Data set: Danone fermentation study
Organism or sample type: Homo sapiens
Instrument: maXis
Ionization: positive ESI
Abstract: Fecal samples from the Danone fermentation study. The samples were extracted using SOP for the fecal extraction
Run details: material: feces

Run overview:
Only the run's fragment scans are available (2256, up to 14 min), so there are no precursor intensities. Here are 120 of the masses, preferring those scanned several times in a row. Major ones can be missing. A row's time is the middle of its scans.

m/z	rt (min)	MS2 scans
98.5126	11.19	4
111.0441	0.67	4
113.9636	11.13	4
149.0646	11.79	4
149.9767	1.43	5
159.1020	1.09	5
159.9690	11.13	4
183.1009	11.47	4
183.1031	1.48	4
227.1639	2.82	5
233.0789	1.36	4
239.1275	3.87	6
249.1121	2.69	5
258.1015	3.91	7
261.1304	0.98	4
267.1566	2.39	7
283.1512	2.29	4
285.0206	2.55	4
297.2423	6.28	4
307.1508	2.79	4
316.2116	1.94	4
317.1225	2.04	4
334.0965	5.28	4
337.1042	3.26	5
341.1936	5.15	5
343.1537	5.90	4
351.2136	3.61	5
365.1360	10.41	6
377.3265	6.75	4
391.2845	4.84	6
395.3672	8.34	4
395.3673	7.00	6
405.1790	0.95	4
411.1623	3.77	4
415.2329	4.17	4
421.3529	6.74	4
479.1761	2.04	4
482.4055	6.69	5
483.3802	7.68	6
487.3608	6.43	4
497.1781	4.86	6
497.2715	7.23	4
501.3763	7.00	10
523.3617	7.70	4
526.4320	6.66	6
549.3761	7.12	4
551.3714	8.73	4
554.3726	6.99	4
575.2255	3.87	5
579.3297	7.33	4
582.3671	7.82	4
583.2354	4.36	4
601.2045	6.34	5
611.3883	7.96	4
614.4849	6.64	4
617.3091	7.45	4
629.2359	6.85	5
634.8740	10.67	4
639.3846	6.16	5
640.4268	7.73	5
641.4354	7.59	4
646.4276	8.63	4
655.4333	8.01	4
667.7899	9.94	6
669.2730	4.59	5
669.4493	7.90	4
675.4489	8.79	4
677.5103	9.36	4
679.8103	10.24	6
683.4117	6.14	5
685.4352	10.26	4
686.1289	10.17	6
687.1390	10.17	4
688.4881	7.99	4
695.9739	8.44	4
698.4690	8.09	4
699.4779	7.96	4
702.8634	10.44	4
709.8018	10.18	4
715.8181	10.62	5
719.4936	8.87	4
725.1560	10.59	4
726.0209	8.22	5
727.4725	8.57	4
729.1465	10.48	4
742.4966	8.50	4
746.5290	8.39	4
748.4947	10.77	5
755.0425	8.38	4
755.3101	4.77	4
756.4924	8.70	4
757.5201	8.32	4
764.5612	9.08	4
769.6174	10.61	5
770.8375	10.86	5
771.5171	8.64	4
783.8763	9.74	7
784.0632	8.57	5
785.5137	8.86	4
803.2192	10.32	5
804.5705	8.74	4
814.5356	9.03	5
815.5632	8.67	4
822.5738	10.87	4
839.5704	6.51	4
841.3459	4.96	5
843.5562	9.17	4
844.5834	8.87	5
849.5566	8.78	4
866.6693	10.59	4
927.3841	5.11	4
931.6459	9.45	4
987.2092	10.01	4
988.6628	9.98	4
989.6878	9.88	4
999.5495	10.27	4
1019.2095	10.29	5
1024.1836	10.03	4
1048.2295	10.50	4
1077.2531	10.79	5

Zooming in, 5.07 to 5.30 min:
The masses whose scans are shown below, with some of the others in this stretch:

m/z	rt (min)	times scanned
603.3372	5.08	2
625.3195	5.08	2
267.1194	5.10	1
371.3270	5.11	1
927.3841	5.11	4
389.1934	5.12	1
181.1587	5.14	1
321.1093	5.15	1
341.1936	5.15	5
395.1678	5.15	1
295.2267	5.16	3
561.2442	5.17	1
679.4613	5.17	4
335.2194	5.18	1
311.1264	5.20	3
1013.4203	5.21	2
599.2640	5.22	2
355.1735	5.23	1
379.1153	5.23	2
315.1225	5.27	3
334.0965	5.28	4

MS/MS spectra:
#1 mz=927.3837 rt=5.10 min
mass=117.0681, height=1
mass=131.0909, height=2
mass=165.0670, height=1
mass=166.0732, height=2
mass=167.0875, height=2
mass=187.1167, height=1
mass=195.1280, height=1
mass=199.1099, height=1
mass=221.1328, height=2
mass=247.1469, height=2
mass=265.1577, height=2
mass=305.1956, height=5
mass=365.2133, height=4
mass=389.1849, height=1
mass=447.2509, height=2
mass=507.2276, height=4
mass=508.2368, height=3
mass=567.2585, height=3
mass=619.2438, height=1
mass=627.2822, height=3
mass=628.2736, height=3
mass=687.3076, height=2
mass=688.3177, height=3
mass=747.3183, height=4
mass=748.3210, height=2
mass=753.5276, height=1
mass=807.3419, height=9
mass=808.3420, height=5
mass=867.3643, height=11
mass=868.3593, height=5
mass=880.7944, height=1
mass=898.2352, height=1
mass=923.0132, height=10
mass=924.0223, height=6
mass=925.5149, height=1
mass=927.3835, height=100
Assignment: Neutral losses: C2H4O2 to 867.3643, C6H12O6 to 747.3183.

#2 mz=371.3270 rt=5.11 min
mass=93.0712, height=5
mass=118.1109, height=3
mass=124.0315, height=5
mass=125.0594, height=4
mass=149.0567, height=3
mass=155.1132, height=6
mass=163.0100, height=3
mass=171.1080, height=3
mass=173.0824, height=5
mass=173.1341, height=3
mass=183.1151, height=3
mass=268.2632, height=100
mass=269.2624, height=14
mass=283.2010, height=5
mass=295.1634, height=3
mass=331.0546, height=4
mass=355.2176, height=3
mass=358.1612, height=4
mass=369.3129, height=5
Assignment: Ion formula probably C21H43N2O3+.
Annotated peaks: 268.2632 C17H34NO+ (loss of C4H9NO2)

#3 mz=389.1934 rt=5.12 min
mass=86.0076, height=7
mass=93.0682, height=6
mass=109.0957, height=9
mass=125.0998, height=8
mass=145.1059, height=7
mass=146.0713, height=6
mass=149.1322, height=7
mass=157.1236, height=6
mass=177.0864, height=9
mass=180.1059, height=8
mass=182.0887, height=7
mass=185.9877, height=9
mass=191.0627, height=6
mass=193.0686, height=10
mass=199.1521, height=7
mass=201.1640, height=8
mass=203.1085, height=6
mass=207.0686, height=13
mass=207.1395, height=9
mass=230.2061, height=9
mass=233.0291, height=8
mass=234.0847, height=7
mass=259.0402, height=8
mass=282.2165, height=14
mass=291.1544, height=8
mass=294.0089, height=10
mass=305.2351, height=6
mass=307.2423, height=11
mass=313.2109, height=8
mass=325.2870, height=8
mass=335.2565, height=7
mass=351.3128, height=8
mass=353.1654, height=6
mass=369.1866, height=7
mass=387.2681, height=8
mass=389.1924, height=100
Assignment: Ion formula probably C20H30NaO6+. A better scan would help confirm this.

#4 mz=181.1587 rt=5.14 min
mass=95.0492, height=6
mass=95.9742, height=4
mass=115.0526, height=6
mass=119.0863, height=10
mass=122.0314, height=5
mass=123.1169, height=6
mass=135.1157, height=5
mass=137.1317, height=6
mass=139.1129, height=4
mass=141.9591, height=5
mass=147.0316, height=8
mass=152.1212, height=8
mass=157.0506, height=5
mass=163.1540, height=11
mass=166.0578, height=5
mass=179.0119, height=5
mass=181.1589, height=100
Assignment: Ion formula probably C12H21O+. A better scan would help confirm this.

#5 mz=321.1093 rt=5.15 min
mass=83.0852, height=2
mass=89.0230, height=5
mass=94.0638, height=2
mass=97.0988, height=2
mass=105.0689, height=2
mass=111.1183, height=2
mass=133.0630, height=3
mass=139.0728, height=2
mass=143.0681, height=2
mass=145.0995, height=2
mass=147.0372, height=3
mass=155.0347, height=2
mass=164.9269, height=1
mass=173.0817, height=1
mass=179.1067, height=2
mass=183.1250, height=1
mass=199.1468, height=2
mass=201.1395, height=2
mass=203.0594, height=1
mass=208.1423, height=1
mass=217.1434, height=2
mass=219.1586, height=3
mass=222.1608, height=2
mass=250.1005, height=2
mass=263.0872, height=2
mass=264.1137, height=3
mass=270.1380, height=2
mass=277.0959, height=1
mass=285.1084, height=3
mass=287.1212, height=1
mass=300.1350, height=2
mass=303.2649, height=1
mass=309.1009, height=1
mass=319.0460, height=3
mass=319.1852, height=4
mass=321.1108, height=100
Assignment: Ion formula probably C18H18NaO4+.

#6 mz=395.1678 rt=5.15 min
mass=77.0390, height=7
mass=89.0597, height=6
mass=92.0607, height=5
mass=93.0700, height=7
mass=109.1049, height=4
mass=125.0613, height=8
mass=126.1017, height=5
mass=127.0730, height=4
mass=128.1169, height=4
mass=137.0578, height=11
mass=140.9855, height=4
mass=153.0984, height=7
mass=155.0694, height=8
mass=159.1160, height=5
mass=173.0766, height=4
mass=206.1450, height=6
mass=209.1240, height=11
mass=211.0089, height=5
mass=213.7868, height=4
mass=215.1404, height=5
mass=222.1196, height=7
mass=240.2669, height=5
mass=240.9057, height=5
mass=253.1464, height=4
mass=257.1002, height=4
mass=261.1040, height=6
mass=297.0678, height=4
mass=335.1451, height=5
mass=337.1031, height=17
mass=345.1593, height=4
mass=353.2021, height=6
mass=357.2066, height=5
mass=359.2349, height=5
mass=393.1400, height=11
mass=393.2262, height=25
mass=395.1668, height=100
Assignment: Ion formula probably C18H28NaO8+. A better scan would help confirm this.

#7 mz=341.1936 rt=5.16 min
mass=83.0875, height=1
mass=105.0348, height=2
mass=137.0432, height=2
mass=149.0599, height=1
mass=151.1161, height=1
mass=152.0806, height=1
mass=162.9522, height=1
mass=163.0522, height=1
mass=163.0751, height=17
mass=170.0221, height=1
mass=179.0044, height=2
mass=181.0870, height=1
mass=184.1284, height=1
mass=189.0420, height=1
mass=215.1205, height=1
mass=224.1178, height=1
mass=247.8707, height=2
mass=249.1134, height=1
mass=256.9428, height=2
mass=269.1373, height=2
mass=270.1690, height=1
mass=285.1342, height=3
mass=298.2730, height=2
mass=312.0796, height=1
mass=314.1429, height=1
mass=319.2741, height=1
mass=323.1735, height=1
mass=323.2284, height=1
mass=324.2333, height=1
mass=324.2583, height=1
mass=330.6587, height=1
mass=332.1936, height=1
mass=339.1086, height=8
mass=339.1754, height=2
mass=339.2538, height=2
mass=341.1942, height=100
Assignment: Ion formula probably C18H29O6+. A better scan would help confirm this.
Annotated peaks: 149.0599 C9H9O2+ (loss of C9H20O4); 163.0751 C10H11O2+ (loss of C8H18O4); 269.1373 C14H21O5+ (loss of C4H8O); 285.1342 C14H21O6+ (loss of C4H8); 341.1942 C18H29O6+ precursor

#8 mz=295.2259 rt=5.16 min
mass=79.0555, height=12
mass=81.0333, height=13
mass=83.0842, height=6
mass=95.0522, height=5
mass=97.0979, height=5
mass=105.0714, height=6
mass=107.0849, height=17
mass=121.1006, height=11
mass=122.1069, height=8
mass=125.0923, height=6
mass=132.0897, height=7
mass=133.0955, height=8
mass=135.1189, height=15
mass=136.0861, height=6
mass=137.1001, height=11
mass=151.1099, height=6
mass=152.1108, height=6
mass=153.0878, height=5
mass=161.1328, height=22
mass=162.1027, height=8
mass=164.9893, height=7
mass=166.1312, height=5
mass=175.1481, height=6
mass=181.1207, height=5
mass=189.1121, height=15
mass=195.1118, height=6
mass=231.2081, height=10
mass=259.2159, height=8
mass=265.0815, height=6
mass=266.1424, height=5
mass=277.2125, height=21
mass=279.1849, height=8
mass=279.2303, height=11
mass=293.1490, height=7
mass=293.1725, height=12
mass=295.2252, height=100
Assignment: Ion formula probably C18H31O3+.

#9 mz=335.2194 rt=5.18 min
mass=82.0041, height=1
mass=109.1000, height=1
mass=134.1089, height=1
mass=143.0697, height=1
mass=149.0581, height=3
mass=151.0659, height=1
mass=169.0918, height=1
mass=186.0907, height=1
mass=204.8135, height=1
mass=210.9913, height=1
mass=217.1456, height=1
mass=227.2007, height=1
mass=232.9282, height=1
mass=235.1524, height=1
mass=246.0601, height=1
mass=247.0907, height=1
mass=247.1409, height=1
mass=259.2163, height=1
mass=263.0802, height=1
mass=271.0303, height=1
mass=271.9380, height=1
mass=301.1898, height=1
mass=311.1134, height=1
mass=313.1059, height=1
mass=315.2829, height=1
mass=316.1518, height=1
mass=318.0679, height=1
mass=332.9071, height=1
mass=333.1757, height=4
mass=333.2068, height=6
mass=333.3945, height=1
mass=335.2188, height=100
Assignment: Ion formula probably C18H32NaO4+. A better scan would help confirm this.

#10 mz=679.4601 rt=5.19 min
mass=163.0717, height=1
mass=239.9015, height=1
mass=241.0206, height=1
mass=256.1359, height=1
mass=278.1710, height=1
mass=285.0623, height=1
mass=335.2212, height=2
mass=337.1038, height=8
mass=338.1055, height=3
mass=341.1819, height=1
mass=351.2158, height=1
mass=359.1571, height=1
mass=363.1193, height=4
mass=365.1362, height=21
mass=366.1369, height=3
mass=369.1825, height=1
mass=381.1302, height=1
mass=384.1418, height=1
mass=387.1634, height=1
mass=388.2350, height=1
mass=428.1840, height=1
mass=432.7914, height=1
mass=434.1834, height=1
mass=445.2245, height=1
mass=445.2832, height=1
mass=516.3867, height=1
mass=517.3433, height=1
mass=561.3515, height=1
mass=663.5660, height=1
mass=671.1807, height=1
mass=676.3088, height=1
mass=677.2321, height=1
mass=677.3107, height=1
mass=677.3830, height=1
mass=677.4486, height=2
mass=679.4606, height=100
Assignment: Ion formula probably C33H68NaO12+. Another ion of the same compound would help confirm this.

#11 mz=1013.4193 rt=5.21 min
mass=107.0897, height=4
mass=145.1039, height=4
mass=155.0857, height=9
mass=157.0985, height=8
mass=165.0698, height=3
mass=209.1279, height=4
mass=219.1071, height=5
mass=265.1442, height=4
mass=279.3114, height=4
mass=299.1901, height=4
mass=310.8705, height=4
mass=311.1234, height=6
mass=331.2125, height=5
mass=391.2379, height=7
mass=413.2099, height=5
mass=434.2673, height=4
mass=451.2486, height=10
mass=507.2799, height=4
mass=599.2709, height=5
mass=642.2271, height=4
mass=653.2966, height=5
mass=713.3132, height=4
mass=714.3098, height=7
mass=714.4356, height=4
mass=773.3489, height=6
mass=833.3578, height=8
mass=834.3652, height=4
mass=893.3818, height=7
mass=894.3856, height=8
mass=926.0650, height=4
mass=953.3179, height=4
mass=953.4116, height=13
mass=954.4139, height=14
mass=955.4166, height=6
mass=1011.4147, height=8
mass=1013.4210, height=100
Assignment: Ion formula probably C46H70NaO23+. A better scan would help confirm this.
Annotated peaks: 155.0857 C12H11+; 165.0698 C13H9+; 265.1442 C15H21O4+; 311.1234 C17H20NaO4+; 331.2125 C17H31O6+; 434.2673 C25H38O6+•; 507.2799 C24H43O11+; 599.2709 C29H43O13+; 642.2271 C31H39NaO13+•; 653.2966 C27H50NaO16+; 713.3132 C36H50NaO13+; 833.3578 C40H58NaO17+ (loss of C6H12O6)

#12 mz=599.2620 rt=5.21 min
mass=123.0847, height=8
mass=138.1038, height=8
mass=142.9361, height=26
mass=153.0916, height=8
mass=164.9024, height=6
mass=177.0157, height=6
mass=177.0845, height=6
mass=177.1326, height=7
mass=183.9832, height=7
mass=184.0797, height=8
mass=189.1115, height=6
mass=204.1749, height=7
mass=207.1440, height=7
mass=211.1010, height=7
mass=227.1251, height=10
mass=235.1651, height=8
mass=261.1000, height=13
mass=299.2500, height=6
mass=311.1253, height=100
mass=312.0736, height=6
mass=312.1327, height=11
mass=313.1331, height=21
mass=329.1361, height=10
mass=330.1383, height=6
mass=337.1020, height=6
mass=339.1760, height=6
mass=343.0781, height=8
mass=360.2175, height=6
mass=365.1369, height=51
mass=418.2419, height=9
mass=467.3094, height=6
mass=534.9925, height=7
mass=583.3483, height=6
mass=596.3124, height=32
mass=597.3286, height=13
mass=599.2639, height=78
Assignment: Ion formula probably C34H40NaO8+.
Annotated peaks: 153.0916 C9H13O2+; 177.0157 C7H6NaO4+; 189.1115 C9H17O4+; 227.1251 C10H20NaO4+; 235.1651 C13H24NaO2+; 311.1253 C17H20NaO4+; 312.1327 C17H21NaO4+•; 339.1760 C16H28NaO6+; 343.0781 C16H16NaO7+; 599.2639 C34H40NaO8+ precursor

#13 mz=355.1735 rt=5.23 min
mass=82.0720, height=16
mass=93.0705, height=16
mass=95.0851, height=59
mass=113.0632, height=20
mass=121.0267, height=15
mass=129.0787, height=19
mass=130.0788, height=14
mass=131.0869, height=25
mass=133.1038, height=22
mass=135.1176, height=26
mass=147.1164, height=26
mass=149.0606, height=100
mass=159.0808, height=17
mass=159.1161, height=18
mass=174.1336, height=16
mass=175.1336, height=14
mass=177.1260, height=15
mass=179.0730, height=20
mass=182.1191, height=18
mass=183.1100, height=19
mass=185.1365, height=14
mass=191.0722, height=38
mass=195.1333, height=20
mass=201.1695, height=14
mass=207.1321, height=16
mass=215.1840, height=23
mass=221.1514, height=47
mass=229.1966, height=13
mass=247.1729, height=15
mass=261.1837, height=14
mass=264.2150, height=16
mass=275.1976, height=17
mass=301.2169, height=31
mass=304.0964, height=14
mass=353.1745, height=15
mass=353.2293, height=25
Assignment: By mass alone: 159.1161 C12H15+, 147.1164 C11H15+, 95.0851 C7H11+, 93.0705 C7H9+.

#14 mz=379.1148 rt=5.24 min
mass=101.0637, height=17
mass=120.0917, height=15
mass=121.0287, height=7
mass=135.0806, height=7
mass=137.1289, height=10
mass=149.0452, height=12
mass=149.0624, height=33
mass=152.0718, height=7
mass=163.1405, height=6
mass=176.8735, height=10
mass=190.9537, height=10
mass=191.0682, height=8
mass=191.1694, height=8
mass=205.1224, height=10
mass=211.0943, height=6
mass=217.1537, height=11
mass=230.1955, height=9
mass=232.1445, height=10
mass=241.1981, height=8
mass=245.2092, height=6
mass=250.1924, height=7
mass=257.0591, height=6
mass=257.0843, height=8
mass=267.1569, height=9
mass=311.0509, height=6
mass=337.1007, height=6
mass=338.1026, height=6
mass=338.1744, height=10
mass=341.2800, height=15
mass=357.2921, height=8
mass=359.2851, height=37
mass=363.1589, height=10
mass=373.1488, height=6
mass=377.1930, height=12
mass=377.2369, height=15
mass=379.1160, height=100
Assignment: Ion formula probably C20H20NaO6+. A better scan would help confirm this.

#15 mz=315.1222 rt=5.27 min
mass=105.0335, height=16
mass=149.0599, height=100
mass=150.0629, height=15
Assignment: Tentatively Diethylene glycol dibenzoate, O=C(OCCOCCOC(=O)c1ccccc1)c1ccccc1 (C18H18O5, [M+H]+).
Possible structures for C18H18O5 [M+H]+ (probability): Diethylene glycol dibenzoate, O=C(OCCOCCOC(=O)c1ccccc1)c1ccccc1 62%; not listed 38%
Annotated peaks: 105.0335 C7H5O+; 149.0599 C9H9O2+ (loss of C9H10O3)

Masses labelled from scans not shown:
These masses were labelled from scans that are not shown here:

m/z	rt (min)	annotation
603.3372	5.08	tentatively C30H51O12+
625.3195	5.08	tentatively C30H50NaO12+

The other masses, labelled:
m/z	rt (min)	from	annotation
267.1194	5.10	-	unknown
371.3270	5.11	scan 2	tentatively C21H43N2O3+
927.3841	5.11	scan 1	unknown
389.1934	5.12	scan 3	tentatively C20H30NaO6+
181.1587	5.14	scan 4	tentatively C12H21O+
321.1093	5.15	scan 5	tentatively C18H18NaO4+
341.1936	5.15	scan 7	tentatively C18H29O6+
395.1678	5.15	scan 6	tentatively C18H28NaO8+
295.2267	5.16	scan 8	tentatively C18H31O3+
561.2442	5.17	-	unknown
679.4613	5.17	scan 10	tentatively C33H68NaO12+
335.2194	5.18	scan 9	tentatively C18H32NaO4+
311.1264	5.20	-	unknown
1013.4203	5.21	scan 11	tentatively C46H70NaO23+
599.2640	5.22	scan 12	tentatively C34H40NaO8+
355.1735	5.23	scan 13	unknown
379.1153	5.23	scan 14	tentatively C20H20NaO6+
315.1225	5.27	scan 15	tentatively Diethylene glycol dibenzoate, C18H18O5 [M+H]+, usually a lab contaminant
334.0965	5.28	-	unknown